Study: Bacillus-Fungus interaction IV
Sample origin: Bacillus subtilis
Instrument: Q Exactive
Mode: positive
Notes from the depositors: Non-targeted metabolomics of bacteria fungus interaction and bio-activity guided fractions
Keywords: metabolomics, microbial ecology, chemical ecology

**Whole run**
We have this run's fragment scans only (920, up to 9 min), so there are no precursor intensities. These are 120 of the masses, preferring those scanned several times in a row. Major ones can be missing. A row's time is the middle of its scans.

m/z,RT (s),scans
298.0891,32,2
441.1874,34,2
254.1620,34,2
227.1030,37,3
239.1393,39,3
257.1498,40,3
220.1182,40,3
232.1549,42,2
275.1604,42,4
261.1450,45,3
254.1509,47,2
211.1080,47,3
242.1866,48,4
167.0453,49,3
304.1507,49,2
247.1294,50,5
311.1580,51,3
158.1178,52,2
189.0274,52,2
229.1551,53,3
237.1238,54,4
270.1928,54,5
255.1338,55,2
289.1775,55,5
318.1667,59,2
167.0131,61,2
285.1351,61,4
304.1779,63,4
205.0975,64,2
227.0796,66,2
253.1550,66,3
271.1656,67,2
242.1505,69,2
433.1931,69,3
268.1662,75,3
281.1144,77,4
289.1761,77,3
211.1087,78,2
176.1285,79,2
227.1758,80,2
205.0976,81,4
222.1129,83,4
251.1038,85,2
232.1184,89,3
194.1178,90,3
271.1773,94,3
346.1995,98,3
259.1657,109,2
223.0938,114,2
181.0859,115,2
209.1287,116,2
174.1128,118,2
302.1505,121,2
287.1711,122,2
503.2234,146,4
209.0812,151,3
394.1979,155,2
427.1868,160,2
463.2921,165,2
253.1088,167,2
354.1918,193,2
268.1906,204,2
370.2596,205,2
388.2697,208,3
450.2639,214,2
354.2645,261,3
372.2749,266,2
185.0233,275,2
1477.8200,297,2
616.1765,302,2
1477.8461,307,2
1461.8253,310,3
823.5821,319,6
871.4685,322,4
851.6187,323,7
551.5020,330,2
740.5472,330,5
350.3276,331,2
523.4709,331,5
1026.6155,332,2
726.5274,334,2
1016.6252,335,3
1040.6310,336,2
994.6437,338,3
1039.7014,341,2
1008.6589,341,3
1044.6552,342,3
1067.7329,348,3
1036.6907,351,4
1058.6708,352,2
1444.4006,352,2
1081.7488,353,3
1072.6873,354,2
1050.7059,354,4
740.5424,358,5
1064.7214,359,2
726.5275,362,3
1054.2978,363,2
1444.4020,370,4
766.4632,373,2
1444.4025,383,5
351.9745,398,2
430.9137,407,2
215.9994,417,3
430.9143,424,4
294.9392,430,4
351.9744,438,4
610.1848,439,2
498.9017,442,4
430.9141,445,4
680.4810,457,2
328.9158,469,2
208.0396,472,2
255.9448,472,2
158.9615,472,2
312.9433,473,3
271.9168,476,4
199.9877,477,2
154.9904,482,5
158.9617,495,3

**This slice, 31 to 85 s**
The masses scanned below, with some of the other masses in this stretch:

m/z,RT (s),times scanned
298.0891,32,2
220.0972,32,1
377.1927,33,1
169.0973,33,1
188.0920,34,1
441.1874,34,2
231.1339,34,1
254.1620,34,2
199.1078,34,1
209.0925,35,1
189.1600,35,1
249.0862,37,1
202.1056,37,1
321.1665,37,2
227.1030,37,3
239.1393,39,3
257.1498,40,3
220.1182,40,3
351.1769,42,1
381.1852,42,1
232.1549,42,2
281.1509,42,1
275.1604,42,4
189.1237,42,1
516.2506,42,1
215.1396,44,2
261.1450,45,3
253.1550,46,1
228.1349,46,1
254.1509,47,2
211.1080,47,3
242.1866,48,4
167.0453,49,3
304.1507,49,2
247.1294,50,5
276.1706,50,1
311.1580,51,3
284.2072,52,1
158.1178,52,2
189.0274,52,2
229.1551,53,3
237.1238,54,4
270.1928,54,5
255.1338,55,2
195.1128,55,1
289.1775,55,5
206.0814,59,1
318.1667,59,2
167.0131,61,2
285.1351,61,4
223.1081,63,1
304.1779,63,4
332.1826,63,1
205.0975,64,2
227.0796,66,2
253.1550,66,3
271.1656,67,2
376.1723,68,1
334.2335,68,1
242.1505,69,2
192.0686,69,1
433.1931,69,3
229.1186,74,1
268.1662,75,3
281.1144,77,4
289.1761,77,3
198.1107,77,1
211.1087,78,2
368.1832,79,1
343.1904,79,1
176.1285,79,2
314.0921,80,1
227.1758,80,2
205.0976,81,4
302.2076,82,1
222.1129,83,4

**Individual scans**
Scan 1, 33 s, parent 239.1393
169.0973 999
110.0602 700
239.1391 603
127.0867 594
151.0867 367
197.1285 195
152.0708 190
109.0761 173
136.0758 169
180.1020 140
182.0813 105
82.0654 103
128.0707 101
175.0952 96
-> Composition C12H19N2O3+; not identified further. Estimated probability 0.95.
Peaks: 82.0654 C5H8N+; 109.0761 C6H9N2+; 110.0602 C6H8NO+; 127.0867 C6H11N2O+; 128.0707 C6H10NO2+; 136.0758 C8H10NO+; 151.0867 C8H11N2O+ (C4H8O2 lost); 152.0708 C8H10NO2+ (C4H9NO lost); 169.0973 C8H13N2O2+ (C4H6O lost); 180.1020 C10H14NO2+ (C2H5NO lost); 182.0813 C9H12NO3+ (C3H7N lost); 197.1285 C10H17N2O2+ (C2H2O lost); 239.1391 C12H19N2O3+ precursor

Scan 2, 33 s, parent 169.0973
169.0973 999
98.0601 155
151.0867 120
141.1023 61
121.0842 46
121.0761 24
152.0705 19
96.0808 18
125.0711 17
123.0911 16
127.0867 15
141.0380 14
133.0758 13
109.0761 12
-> Composition C8H13N2O2+; not identified further. Estimated probability 1.00.
Peaks: 96.0808 C6H10N+ (C2H3NO2 lost); 98.0601 C5H8NO+ (C3H5NO lost); 109.0761 C6H9N2+ (C2H4O2 lost); 121.0761 C7H9N2+ (CH4O2 lost); 123.0911 C7H11N2+ (CH2O2 lost); 125.0711 C6H9N2O+ (C2H4O lost); 127.0867 C6H11N2O+ (C2H2O lost); 133.0758 C8H9N2+ (2 H2O lost); 141.1023 C7H13N2O+ (CO lost); 151.0867 C8H11N2O+ (H2O lost); 152.0705 C8H10NO2+ (NH3 lost); 169.0973 C8H13N2O2+ precursor

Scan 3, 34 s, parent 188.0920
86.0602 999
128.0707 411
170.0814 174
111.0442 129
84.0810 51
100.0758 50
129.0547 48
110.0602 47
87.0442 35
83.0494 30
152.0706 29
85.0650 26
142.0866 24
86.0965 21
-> Ion C8H14NO4+, likely [M+H]+ of C8H13NO4; structure open. Estimated probability 0.91.
Peaks: 84.0810 C5H10N+; 86.0602 C4H8NO+; 100.0758 C5H10NO+ (C3H4O3 lost); 110.0602 C6H8NO+ (C2H6O3 lost); 111.0442 C6H7O2+ (C2H7NO2 lost); 128.0707 C6H10NO2+ (C2H4O2 lost); 129.0547 C6H9O3+ (C2H5NO lost); 170.0814 C8H12NO3+ (H2O lost)

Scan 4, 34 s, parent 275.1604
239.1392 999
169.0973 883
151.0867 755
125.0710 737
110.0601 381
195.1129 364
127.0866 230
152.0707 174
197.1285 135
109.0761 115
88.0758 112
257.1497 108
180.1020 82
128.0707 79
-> Ion C12H23N2O5+, likely [M+H]+ of C12H22N2O5; structure open. Estimated probability 1.00.
Peaks: 88.0758 C4H10NO+; 109.0761 C6H9N2+; 110.0601 C6H8NO+; 125.0710 C6H9N2O+; 127.0866 C6H11N2O+; 128.0707 C6H10NO2+; 151.0867 C8H11N2O+; 169.0973 C8H13N2O2+; 180.1020 C10H14NO2+; 195.1129 C10H15N2O2+; 197.1285 C10H17N2O2+ (C2H6O3 lost); 239.1392 C12H19N2O3+ (2 H2O lost); 257.1497 C12H21N2O4+ (H2O lost)

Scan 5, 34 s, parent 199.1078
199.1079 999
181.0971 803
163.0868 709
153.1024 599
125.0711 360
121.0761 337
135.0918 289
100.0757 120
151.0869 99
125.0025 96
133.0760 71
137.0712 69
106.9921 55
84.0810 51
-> Ion C9H15N2O3+, likely [M+H]+ of C9H14N2O3; structure open. Estimated probability 0.96.
Peaks: 84.0810 C5H10N+; 100.0757 C5H10NO+ (C4H5NO2 lost); 121.0761 C7H9N2+ (C2H6O3 lost); 125.0711 C6H9N2O+ (C3H6O2 lost); 133.0760 C8H9N2+; 135.0918 C8H11N2+ (CH2O2 + H2O lost); 137.0712 C7H9N2O+ (C2H6O2 lost); 151.0869 C8H11N2O+ (CH4O2 lost); 153.1024 C8H13N2O+ (CH2O2 lost); 163.0868 C9H11N2O+ (2 H2O lost); 181.0971 C9H13N2O2+ (H2O lost); 199.1079 C9H15N2O3+ precursor
Chance of each structure for C9H14N2O3 [M+H]+: 2-Methyl-3-(2',3',4'-trihydroxybutyl)pyrazine, Cc1nccnc1CC(O)C(O)CO 26%; 4-(6-methylpyrazin-2-yl)butane-1,2,3-triol, Cc1cncc(CC(O)C(O)CO)n1 22%; not listed 52%

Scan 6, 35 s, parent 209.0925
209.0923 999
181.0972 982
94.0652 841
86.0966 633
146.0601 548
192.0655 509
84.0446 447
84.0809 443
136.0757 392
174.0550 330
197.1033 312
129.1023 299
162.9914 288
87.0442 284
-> Composition C10H13N2O3+; not identified further. Estimated probability 1.00.
Peaks: 84.0446 C4H6NO+; 84.0809 C5H10N+; 87.0442 C4H7O2+; 94.0652 C6H8N+; 136.0757 C8H10NO+ (C2H3NO2 lost); 146.0601 C9H8NO+ (CH5NO2 lost); 174.0550 C10H8NO2+ (H2O + NH3 lost); 181.0972 C9H13N2O2+ (CO lost); 192.0655 C10H10NO3+ (NH3 lost); 209.0923 C10H13N2O3+ precursor

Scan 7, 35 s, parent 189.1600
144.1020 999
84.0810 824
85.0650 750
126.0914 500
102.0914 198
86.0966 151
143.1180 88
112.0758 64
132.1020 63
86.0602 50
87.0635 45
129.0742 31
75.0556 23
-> Composition C9H21N2O2+; not identified further. Estimated probability 0.98.
Peaks: 84.0810 C5H10N+; 85.0650 C5H9O+; 86.0602 C4H8NO+; 86.0966 C5H12N+; 102.0914 C5H12NO+ (C4H9NO lost); 112.0758 C6H10NO+; 126.0914 C7H12NO+; 132.1020 C6H14NO2+ (C3H7N lost); 143.1180 C7H15N2O+ (C2H6O lost); 144.1020 C7H14NO2+ (C2H7N lost)

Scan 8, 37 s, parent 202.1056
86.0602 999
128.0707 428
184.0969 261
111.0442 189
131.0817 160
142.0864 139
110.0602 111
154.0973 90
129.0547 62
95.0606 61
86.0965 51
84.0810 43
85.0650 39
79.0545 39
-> Small ions: 154.0973 C7H12N3O+, 142.0864 C7H12NO2+, 131.0817 C5H11N2O2+, 129.0547 C6H9O3+, 128.0707 C6H10NO2+, 111.0442 C6H7O2+, 110.0602 C6H8NO+, 95.0606 C5H7N2+, 86.0965 C5H12N+, 86.0602 C4H8NO+.

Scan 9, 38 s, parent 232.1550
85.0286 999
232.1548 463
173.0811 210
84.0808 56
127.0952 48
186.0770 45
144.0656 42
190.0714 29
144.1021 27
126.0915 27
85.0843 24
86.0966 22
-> [M+H]+ of CAR 4:0, C11H21NO4 (rule-based lipid annotation). The spectrum gives chain length, not branching or attachment site.
Peaks: 84.0808 C5H10N+; 85.0286 C4H5O2+; 144.0656 C6H10NO3+ (C5H12O lost); 173.0811 C8H13O4+ (C3H9N lost); 232.1548 C11H22NO4+ precursor

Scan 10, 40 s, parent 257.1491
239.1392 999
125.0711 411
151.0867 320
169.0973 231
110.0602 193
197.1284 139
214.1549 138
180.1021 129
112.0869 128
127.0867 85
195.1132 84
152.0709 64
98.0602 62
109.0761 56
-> Elutes with scan 4, and the two masses fit one molecule, C12H22N2O5, as [M+H]+ there and [M+H-H2O]+ here. That would make the ion C12H21N2O4+.
Peaks: 98.0602 C5H8NO+; 109.0761 C6H9N2+; 110.0602 C6H8NO+; 125.0711 C6H9N2O+; 127.0867 C6H11N2O+; 151.0867 C8H11N2O+; 152.0709 C8H10NO2+; 169.0973 C8H13N2O2+ (C4H8O2 lost); 180.1021 C10H14NO2+ (C2H7NO2 lost); 195.1132 C10H15N2O2+ (C2H6O2 lost); 197.1284 C10H17N2O2+ (C2H4O2 lost); 239.1392 C12H19N2O3+ (H2O lost)

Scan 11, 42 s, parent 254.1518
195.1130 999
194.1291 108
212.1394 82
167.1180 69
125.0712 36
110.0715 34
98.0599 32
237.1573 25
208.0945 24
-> Ion C12H20N3O3+, likely [M+H]+ of C12H19N3O3; structure open. Estimated probability 0.98. Class: Carboxylic acids and derivatives.
Peaks: 167.1180 C9H15N2O+ (C3H5NO2 lost); 194.1291 C10H16N3O+ (C2H4O2 lost); 195.1130 C10H15N2O2+ (C2H5NO lost); 212.1394 C10H18N3O2+ (C2H2O lost)
Chance of each structure for C12H19N3O3 [M+H]+: CC(=O)NCCCC1NC(=O)C2CCCN2C1=O (in silico) 22%; not listed 78%

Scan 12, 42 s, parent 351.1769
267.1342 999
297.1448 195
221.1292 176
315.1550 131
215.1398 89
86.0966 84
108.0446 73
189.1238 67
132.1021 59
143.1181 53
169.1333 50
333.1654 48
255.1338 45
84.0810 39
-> Ion C14H27N2O8+, likely [M+H]+ of C14H26N2O8; structure open. Estimated probability 0.97.
Peaks: 86.0966 C5H12N+; 108.0446 C6H6NO+; 132.1021 C6H14NO2+; 143.1181 C7H15N2O+; 169.1333 C9H17N2O+; 189.1238 C8H17N2O3+; 215.1398 C10H19N2O3+; 221.1292 C12H17N2O2+; 255.1338 C12H19N2O4+; 267.1342 C13H19N2O4+; 297.1448 C14H21N2O5+ (3 H2O lost); 315.1550 C14H23N2O6+ (2 H2O lost); 333.1654 C14H25N2O7+ (H2O lost)

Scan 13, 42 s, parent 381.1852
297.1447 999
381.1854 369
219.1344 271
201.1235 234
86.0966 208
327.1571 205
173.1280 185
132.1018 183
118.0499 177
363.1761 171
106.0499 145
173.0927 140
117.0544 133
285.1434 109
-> Ion C15H29N2O9+, likely [M+H]+ of C15H28N2O9; structure open. Estimated probability 0.93. Class: Carboxylic acids and derivatives.
Peaks: 86.0966 C5H12N+; 106.0499 C3H8NO3+; 117.0544 C5H9O3+; 118.0499 C4H8NO3+; 132.1018 C6H14NO2+; 173.0927 C7H13N2O3+; 173.1280 C8H17N2O2+; 201.1235 C9H17N2O3+; 219.1344 C9H19N2O4+; 285.1434 C13H21N2O5+; 297.1447 C14H21N2O5+; 363.1761 C15H27N2O8+ (H2O lost); 381.1854 C15H29N2O9+ precursor
Chance of each structure for C15H28N2O9 [M+H]+: CC(C)CC(NC(=O)C(CO)NCC(=O)C(O)C(O)C(O)CO)C(=O)O (in silico) 10%; not listed 90%

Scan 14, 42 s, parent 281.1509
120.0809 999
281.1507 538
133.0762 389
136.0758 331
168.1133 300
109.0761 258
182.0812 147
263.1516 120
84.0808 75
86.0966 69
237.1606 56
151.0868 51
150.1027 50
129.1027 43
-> Ion C14H21N2O4+, likely [M+H]+ of C14H20N2O4; structure open. This scan alone may not settle the call. Estimated probability 0.74.
Peaks: 84.0808 C5H10N+; 86.0966 C5H12N+; 109.0761 C6H9N2+; 120.0809 C8H10N+; 129.1027 C6H13N2O+; 133.0762 C8H9N2+; 136.0758 C8H10NO+; 151.0868 C8H11N2O+; 182.0812 C9H12NO3+ (C5H9NO lost); 237.1606 C13H21N2O2+ (CO2 lost); 281.1507 C14H21N2O4+ precursor
Chance of each structure for C14H20N2O4 [M+H]+: Val-Tyr, CC(C)C(N)C(=O)NC(Cc1ccc(O)cc1)C(=O)O 9%; 2-(5-aminopentanoylamino)-3-(4-hydroxyphenyl)propanoic acid, NCCCCC(=O)NC(Cc1ccc(O)cc1)C(=O)O 6%; Tyrosyl-Valine, CC(C)C(NC(=O)C(N)Cc1ccc(O)cc1)C(=O)O 4%; not listed 81%

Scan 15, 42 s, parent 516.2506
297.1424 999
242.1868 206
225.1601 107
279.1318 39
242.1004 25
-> Tentative composition C21H35N6O9+. The selected precursor is its M+1 isotope peak. Estimated probability 0.60.

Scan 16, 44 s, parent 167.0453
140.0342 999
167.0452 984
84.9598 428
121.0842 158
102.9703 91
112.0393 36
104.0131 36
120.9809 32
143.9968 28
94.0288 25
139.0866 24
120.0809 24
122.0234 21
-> Ion C7H7N2O3+, likely [M+H]+ of C7H6N2O3; structure open. Estimated probability 1.00. Class: Pyridines and derivatives.
Peaks: 140.0342 C6H6NO3+ (HCN lost); 167.0452 C7H7N2O3+ precursor
Chance of each structure for C7H6N2O3 [M+H]+: 6-carbamoylpyridine-2-carboxylic acid, NC(=O)c1cccc(C(=O)O)n1 12%; 2-carbamoylpyridine-4-carboxylic acid, NC(=O)c1cc(C(=O)O)ccn1 8%; not listed 80%

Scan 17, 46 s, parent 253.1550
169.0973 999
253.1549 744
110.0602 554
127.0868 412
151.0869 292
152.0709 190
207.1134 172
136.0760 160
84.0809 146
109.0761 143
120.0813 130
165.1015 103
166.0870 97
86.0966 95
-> Composition C13H21N2O3+; not identified further. Estimated probability 0.94.
Peaks: 84.0809 C5H10N+; 86.0966 C5H12N+; 109.0761 C6H9N2+; 110.0602 C6H8NO+; 120.0813 C8H10N+; 127.0868 C6H11N2O+; 136.0760 C8H10NO+; 151.0869 C8H11N2O+; 152.0709 C8H10NO2+; 165.1015 C9H13N2O+ (C4H8O2 lost); 166.0870 C9H12NO2+ (C4H9NO lost); 169.0973 C8H13N2O2+ (C5H8O lost); 207.1134 C11H15N2O2+ (C2H6O lost); 253.1549 C13H21N2O3+ precursor

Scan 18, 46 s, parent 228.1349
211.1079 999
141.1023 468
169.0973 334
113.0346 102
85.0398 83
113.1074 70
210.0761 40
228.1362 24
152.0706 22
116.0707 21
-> Ion C10H18N3O3+, likely [M+H]+ of C10H17N3O3; structure open. Estimated probability 0.89. Class: Carboxylic acids and derivatives.
Peaks: 85.0398 C3H5N2O+; 113.0346 C4H5N2O2+; 113.1074 C6H13N2+; 141.1023 C7H13N2O+ (C3H5NO2 lost); 169.0973 C8H13N2O2+ (C2H5NO lost); 211.1079 C10H15N2O3+ (NH3 lost); 228.1362 C10H18N3O3+ precursor
Chance of each structure for C10H17N3O3 [M+H]+: Cordycedipeptide A, CCC(C)C1NC(=O)C(CC(N)=O)NC1=O 39%; CC(C)CC1NC(=O)C(CC(N)=O)NC1=O 20%; not listed 41%

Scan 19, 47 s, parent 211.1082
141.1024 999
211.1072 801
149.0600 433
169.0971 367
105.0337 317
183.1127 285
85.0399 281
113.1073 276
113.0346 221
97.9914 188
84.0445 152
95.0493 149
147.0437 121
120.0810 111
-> Appears at about the same time as scan 18, and together they fit one molecule, C10H17N3O3, as [M+H]+ there and [M+H-NH3]+ here. The ion is then C10H15N2O3+.
Peaks: 84.0445 C4H6NO+; 85.0399 C3H5N2O+; 95.0493 C6H7O+; 105.0337 C7H5O+; 113.0346 C4H5N2O2+ (C6H10O lost); 113.1073 C6H13N2+ (C4H2O3 lost); 120.0810 C8H10N+ (C2H5NO3 lost); 141.1024 C7H13N2O+ (C3H2O2 lost); 147.0437 C9H7O2+; 149.0600 C9H9O2+ (CH6N2O lost); 169.0971 C8H13N2O2+ (C2H2O lost); 183.1127 C9H15N2O2+ (CO lost); 211.1072 C10H15N2O3+ precursor

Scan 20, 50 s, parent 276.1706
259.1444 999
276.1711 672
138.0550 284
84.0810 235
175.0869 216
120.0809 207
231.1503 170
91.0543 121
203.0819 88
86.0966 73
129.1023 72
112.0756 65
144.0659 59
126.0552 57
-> Composition C15H22N3O2+; not identified further. Estimated probability 1.00.
Peaks: 84.0810 C5H10N+; 86.0966 C5H12N+; 91.0543 C7H7+; 112.0756 C6H10NO+; 120.0809 C8H10N+; 126.0552 C6H8NO2+; 129.1023 C6H13N2O+; 138.0550 C7H8NO2+; 175.0869 C10H11N2O+; 203.0819 C11H11N2O2+ (C4H11N lost); 231.1503 C14H19N2O+ (CH3NO lost); 259.1444 C15H19N2O2+ (NH3 lost); 276.1711 C15H22N3O2+ precursor
Chance of each structure for C15H21N3O2 [M+H]+: 3-(4-aminobutyl)-6-benzylpiperazine-2,5-dione, NCCCCC1NC(=O)C(Cc2ccccc2)NC1=O 41%; not listed 59%

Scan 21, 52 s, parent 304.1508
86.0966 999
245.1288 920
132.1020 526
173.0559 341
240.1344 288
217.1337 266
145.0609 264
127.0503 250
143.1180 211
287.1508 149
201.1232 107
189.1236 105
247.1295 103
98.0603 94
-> Ion C12H22N3O6+, likely [M+H]+ of C12H21N3O6; structure open. Estimated probability 0.96.
Peaks: 86.0966 C5H12N+; 98.0603 C5H8NO+; 127.0503 C5H7N2O2+; 132.1020 C6H14NO2+; 143.1180 C7H15N2O+; 145.0609 C5H9N2O3+; 173.0559 C6H9N2O4+; 189.1236 C8H17N2O3+; 201.1232 C9H17N2O3+; 240.1344 C11H18N3O3+ (CH2O2 + H2O lost); 247.1295 C10H19N2O5+ (C2H3NO lost)
Chance of each structure for C12H21N3O6 [M+H]+: Asp-Gly-Leu, CC(C)CC(NC(=O)CNC(=O)C(N)CC(=O)O)C(=O)O 16%; Asp-Gly-Ile, CCC(C)C(NC(=O)CNC(=O)C(N)CC(=O)O)C(=O)O 9%; not listed 75%

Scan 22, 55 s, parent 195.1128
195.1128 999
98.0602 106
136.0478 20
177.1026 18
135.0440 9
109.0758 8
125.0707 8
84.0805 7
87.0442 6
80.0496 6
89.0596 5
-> Composition C10H15N2O2+; not identified further. Estimated probability 0.97.
Peaks: 80.0496 C5H6N+; 84.0805 C5H10N+; 87.0442 C4H7O2+; 98.0602 C5H8NO+ (C5H7NO lost); 109.0758 C6H9N2+ (C4H6O2 lost); 125.0707 C6H9N2O+ (C4H6O lost); 135.0440 C8H7O2+ (C2H8N2 lost); 177.1026 C10H13N2O+ (H2O lost); 195.1128 C10H15N2O2+ precursor

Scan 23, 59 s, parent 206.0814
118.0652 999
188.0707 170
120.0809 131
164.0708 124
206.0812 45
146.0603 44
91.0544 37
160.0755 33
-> Ion C11H12NO3+, likely [M+H]+ of C11H11NO3; structure open. Estimated probability 0.86.
Peaks: 118.0652 C8H8N+ (C3H4O3 lost); 120.0809 C8H10N+ (C3H2O3 lost); 146.0603 C9H8NO+ (C2H4O2 lost); 164.0708 C9H10NO2+ (C2H2O lost); 188.0707 C11H10NO2+ (H2O lost); 206.0812 C11H12NO3+ precursor
Chance of each structure: 2-acetamido-3-phenylprop-2-enoic acid, CC(=O)NC(=Cc1ccccc1)C(=O)O as [M+H]+ 16%; 2-acetamido-3-hydroxy-3-phenylpropanoic acid, CC(=O)NC(C(=O)O)C(O)c1ccccc1 as [M+H-H2O]+ 4%; 3-acetamido-2-phenylprop-2-enoic acid, CC(=O)NC=C(C(=O)O)c1ccccc1 as [M+H]+ 3%; not listed 77%

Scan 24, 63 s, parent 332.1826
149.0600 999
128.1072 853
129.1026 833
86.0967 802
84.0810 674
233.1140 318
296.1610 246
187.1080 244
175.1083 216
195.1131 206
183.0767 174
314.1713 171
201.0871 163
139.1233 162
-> Tentative composition C14H26N3O6+. Estimated probability 0.83.
Peaks: 84.0810 C5H10N+; 86.0967 C5H12N+; 128.1072 C7H14NO+; 129.1026 C6H13N2O+; 139.1233 C8H15N2+; 149.0600 C9H9O2+; 175.1083 C7H15N2O3+; 183.0767 C8H11N2O3+; 187.1080 C8H15N2O3+; 195.1131 C10H15N2O2+; 201.0871 C8H13N2O4+; 233.1140 C9H17N2O5+ (C5H9NO lost); 296.1610 C14H22N3O4+ (2 H2O lost); 314.1713 C14H24N3O5+ (H2O lost)

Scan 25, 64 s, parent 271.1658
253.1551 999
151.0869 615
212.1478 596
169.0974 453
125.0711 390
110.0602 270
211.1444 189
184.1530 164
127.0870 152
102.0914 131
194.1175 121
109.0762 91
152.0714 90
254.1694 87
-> Composition C13H23N2O4+; not identified further. Estimated probability 1.00.
Peaks: 102.0914 C5H12NO+; 109.0762 C6H9N2+; 110.0602 C6H8NO+; 125.0711 C6H9N2O+; 127.0870 C6H11N2O+; 151.0869 C8H11N2O+; 152.0714 C8H10NO2+; 169.0974 C8H13N2O2+; 194.1175 C11H16NO2+ (C2H7NO2 lost); 211.1444 C11H19N2O2+ (C2H4O2 lost); 253.1551 C13H21N2O3+ (H2O lost)

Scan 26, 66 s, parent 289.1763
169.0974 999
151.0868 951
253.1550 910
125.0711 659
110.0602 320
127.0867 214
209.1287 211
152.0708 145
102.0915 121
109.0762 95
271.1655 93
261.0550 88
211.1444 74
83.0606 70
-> Ion C13H25N2O5+, likely [M+H]+ of C13H24N2O5; structure open. Estimated probability 0.99.
Peaks: 83.0606 C4H7N2+; 102.0915 C5H12NO+; 109.0762 C6H9N2+; 110.0602 C6H8NO+; 125.0711 C6H9N2O+; 127.0867 C6H11N2O+; 151.0868 C8H11N2O+; 152.0708 C8H10NO2+; 169.0974 C8H13N2O2+; 209.1287 C11H17N2O2+; 211.1444 C11H19N2O2+ (C2H6O3 lost); 253.1550 C13H21N2O3+ (2 H2O lost); 271.1655 C13H23N2O4+ (H2O lost)

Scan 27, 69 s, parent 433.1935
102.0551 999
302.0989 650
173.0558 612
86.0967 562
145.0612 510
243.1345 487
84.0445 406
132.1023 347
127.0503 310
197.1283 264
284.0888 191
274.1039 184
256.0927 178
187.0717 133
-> Ion C17H29N4O9+, likely [M+H]+ of C17H28N4O9; structure open. Estimated probability 0.90.
Peaks: 84.0445 C4H6NO+; 86.0967 C5H12N+; 102.0551 C4H8NO2+; 127.0503 C5H7N2O2+; 132.1023 C6H14NO2+; 145.0612 C5H9N2O3+; 173.0558 C6H9N2O4+; 187.0717 C7H11N2O4+; 197.1283 C10H17N2O2+; 243.1345 C11H19N2O4+; 256.0927 C10H14N3O5+; 274.1039 C10H16N3O6+; 284.0888 C11H14N3O6+; 302.0989 C11H16N3O7+

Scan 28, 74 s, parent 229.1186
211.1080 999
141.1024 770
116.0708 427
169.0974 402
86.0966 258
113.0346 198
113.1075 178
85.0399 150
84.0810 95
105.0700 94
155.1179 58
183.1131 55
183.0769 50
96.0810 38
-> Ion C10H17N2O4+, likely [M+H]+ of C10H16N2O4; structure open. Estimated probability 0.98. Class: Carboxylic acids and derivatives.
Peaks: 84.0810 C5H10N+; 85.0399 C3H5N2O+; 86.0966 C5H12N+; 105.0700 C8H9+; 113.0346 C4H5N2O2+; 113.1075 C6H13N2+; 116.0708 C5H10NO2+; 141.1024 C7H13N2O+ (C3H4O3 lost); 155.1179 C8H15N2O+ (C2H2O3 lost); 169.0974 C8H13N2O2+ (C2H4O2 lost); 183.0769 C8H11N2O3+ (C2H6O lost); 183.1131 C9H15N2O2+ (CH2O2 lost); 211.1080 C10H15N2O3+ (H2O lost)
Chance of each structure for C10H16N2O4 [M+H]+: CC(C)CC1NC(=O)C(CC(=O)O)NC1=O 23%; not listed 77%

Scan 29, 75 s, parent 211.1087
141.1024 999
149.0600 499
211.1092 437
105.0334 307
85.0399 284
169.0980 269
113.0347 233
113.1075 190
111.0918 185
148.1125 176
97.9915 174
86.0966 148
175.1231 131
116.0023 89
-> Elutes with scan 28, and together they fit one molecule, C10H16N2O4, as [M+H]+ there and [M+H-H2O]+ here. So this ion is probably C10H15N2O3+.
Peaks: 85.0399 C3H5N2O+; 86.0966 C5H12N+; 105.0334 C7H5O+; 111.0918 C6H11N2+; 113.0347 C4H5N2O2+ (C6H10O lost); 113.1075 C6H13N2+ (C4H2O3 lost); 141.1024 C7H13N2O+ (C3H2O2 lost); 149.0600 C9H9O2+ (CH6N2O lost); 169.0980 C8H13N2O2+ (C2H2O lost); 211.1092 C10H15N2O3+ precursor
Chance of each structure for C10H16N2O4 [M+H-H2O]+: CC(C)CC1NC(=O)C(CC(=O)O)NC1=O 29%; not listed 71%

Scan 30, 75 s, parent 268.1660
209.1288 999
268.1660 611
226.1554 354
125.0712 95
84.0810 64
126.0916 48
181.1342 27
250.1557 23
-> Ion C13H22N3O3+, likely [M+H]+ of C13H21N3O3; structure open. Estimated probability 0.95.
Peaks: 84.0810 C5H10N+; 125.0712 C6H9N2O+; 126.0916 C7H12NO+; 209.1288 C11H17N2O2+ (C2H5NO lost); 226.1554 C11H20N3O2+ (C2H2O lost); 268.1660 C13H22N3O3+ precursor
Chance of each structure for C13H21N3O3 [M+H]+: CC(=O)NCCCCC1NC(=O)C2CCCN2C1=O (in silico) 21%; not listed 79%

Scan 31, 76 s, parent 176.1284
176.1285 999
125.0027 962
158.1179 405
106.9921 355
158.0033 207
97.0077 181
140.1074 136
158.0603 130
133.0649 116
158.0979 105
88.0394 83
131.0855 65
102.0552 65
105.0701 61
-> Ion C8H18NO3+, likely [M+H]+ of C8H17NO3; structure open. Some main peaks are unassigned, so the spectrum may be mixed.

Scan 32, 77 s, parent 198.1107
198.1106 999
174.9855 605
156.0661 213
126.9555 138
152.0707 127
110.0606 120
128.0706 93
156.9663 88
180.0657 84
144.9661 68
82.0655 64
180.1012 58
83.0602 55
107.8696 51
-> Appears at about the same time as scan 31, and the two masses fit one molecule, C8H17NO3, as [M+H]+ there and [M+Na]+ here. That would make the ion C8H17NNaO3+.

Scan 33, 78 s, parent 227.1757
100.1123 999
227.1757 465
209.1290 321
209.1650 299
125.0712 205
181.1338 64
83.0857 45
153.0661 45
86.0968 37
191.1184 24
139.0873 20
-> Ion C12H23N2O2+, likely [M+H]+ of C12H22N2O2; structure open. Estimated probability 0.76.
Peaks: 83.0857 C6H11+; 100.1123 C6H14N+; 125.0712 C6H9N2O+; 181.1338 C10H17N2O+ (C2H6O lost); 209.1650 C12H21N2O+ (H2O lost); 227.1757 C12H23N2O2+ precursor
Chance of each structure for C12H22N2O2 [M+H]+: 1,8-diazacyclotetradecane-2,7-dione, O=C1CCCCC(=O)NCCCCCCN1 25%; not listed 75%

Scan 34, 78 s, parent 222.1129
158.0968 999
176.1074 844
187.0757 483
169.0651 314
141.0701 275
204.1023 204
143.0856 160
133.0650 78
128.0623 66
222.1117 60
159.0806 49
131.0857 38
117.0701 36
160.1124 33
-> Ion C12H16NO3+, likely [M+H]+ of C12H15NO3; structure open. Estimated probability 0.98.
Peaks: 133.0650 C9H9O+ (C3H7NO2 lost); 141.0701 C11H9+; 143.0856 C11H11+ (CH5NO3 lost); 158.0968 C11H12N+ (CH2O2 + H2O lost); 159.0806 C11H11O+ (CH5NO2 lost); 169.0651 C12H9O+ (2 H2O + NH3 lost); 176.1074 C11H14NO+ (CH2O2 lost); 187.0757 C12H11O2+ (H2O + NH3 lost); 204.1023 C12H14NO2+ (H2O lost); 222.1117 C12H16NO3+ precursor

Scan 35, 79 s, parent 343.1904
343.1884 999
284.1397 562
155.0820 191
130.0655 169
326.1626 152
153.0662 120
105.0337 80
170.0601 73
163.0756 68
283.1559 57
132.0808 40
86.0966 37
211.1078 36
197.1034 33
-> [M+H]+ of C17H22N6O2; a weak lead is NC(N)=NCCCC1NC(=O)C(Cc2c[nH]c3ccccc23)NC1=O or something close to it. Estimated probability 0.54. Class: Indoles and derivatives.
Peaks: 86.0966 C5H12N+; 105.0337 C7H5O+; 130.0655 C9H8N+; 132.0808 C9H10N+; 153.0662 C7H9N2O2+; 155.0820 C7H11N2O2+; 163.0756 C10H11O2+; 170.0601 C11H8NO+; 197.1034 C8H13N4O2+; 283.1559 C16H19N4O+ (CH4N2O lost); 284.1397 C16H18N3O2+ (CH5N3 lost); 326.1626 C17H20N5O2+ (NH3 lost); 343.1884 C17H23N6O2+ precursor

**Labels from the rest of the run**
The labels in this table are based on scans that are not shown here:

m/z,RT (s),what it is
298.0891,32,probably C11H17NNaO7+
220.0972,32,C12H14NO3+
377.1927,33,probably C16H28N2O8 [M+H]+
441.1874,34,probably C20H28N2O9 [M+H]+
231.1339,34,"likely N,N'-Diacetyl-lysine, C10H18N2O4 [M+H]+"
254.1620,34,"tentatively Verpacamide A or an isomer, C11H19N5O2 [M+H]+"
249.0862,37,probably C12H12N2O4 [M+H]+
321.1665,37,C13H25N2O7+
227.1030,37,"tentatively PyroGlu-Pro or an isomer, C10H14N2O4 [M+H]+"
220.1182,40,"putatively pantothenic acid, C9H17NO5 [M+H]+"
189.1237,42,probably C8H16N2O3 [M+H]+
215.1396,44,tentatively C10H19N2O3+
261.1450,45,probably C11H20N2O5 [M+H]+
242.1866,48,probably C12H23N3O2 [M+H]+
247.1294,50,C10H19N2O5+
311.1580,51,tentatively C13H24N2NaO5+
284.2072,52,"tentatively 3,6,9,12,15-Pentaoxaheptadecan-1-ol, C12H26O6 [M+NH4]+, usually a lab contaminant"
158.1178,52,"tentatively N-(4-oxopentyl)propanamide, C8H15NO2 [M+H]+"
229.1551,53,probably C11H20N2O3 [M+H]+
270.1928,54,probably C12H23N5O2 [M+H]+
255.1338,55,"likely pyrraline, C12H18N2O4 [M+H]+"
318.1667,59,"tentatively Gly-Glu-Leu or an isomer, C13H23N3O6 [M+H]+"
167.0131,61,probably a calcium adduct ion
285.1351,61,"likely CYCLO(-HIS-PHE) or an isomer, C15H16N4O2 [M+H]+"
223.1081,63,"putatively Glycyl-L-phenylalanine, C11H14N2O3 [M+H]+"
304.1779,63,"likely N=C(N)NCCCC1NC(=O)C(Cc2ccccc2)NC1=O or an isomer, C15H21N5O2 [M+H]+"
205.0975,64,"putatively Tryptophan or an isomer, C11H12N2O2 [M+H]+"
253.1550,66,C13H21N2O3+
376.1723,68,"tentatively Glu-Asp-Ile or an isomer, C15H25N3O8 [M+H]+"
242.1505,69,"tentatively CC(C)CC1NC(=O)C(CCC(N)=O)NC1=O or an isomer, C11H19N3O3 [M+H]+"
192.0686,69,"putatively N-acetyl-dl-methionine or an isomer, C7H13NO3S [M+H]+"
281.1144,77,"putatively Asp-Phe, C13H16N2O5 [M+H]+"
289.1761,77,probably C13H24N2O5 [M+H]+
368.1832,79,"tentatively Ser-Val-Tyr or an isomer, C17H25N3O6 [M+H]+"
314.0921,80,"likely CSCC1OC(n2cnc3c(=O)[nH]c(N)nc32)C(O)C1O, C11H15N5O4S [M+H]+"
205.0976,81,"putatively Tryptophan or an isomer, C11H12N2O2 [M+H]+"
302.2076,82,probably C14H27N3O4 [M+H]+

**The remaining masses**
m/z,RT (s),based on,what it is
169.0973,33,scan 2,C8H13N2O2+
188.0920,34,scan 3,probably C8H13NO4 [M+H]+
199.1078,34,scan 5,probably C9H14N2O3 [M+H]+
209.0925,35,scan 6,C10H13N2O3+
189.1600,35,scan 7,C9H21N2O2+
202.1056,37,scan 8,unlabelled
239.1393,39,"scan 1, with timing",probably [M+H-2H2O]+ of the molecule that gives 275.1604 (C12H22N2O5)
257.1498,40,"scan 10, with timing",probably [M+H-H2O]+ of the molecule that gives 275.1604 (C12H22N2O5)
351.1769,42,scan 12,probably C14H26N2O8 [M+H]+
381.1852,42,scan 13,probably C15H28N2O9 [M+H]+
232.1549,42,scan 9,"CAR 4:0, C11H21NO4 [M+H]+"
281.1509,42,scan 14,probably C14H20N2O4 [M+H]+
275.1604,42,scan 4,probably C12H22N2O5 [M+H]+
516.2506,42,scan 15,perhaps an isotope peak of C21H35N6O9+
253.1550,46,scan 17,C13H21N2O3+
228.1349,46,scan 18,probably C10H17N3O3 [M+H]+
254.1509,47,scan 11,probably C12H19N3O3 [M+H]+
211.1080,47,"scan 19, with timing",probably [M+H-NH3]+ of the molecule that gives 228.1349 (C10H17N3O3)
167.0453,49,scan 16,probably C7H6N2O3 [M+H]+
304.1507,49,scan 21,probably C12H21N3O6 [M+H]+
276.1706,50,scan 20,C15H22N3O2+
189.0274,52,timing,probably [M+Na]+ of the molecule that gives 167.0453 (C7H6N2O3)
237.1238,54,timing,probably [M+H-H2O]+ of the molecule that gives 255.1338 (likely pyrraline)
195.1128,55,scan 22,C10H15N2O2+
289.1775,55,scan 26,probably C13H24N2O5 [M+H]+
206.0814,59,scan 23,probably C11H11NO3 [M+H]+
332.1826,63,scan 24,tentatively C14H26N3O6+
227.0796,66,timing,probably [M+Na]+ of the molecule that gives 205.0975 (putatively Tryptophan or an isomer)
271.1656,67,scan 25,C13H23N2O4+
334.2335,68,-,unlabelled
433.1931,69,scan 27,probably C17H28N4O9 [M+H]+
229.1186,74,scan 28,probably C10H16N2O4 [M+H]+
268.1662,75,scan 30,probably C13H21N3O3 [M+H]+
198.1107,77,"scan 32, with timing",probably [M+Na]+ of the molecule that gives 176.1285 (C8H17NO3)
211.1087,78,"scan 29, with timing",probably [M+H-H2O]+ of the molecule that gives 229.1186 (C10H16N2O4)
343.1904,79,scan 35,"tentatively NC(N)=NCCCC1NC(=O)C(Cc2c[nH]c3ccccc23)NC1=O or an isomer, C17H22N6O2 [M+H]+"
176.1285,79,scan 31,probably C8H17NO3 [M+H]+ (the spectrum may be mixed)
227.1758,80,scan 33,probably C12H22N2O2 [M+H]+
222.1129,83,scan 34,probably C12H15NO3 [M+H]+

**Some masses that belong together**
- At 42 s, 3 masses probably come from one molecule, C12H22N2O5: 275.1604 [M+H]+, 257.1498 [M+H-H2O]+ and 239.1393 [M+H-2H2O]+.
- At 46 s, 2 masses probably come from one molecule, C10H17N3O3: 228.1349 [M+H]+ and 211.1080 [M+H-NH3]+.
- At 49 s, 2 masses probably come from one molecule, C7H6N2O3: 167.0453 [M+H]+ and 189.0274 [M+Na]+.
- At 55 s, 2 masses probably come from one molecule, likely pyrraline (C12H18N2O4): 255.1338 [M+H]+ and 237.1238 [M+H-H2O]+.
- At 64 s, 2 masses probably come from one molecule, putatively Tryptophan or an isomer (C11H12N2O2): 205.0975 [M+H]+ and 227.0796 [M+Na]+.
- At 74 s, 2 masses probably come from one molecule, C10H16N2O4: 229.1186 [M+H]+ and 211.1087 [M+H-H2O]+.
- At 79 s, 2 masses probably come from one molecule, C8H17NO3: 176.1285 [M+H]+ and 198.1107 [M+Na]+.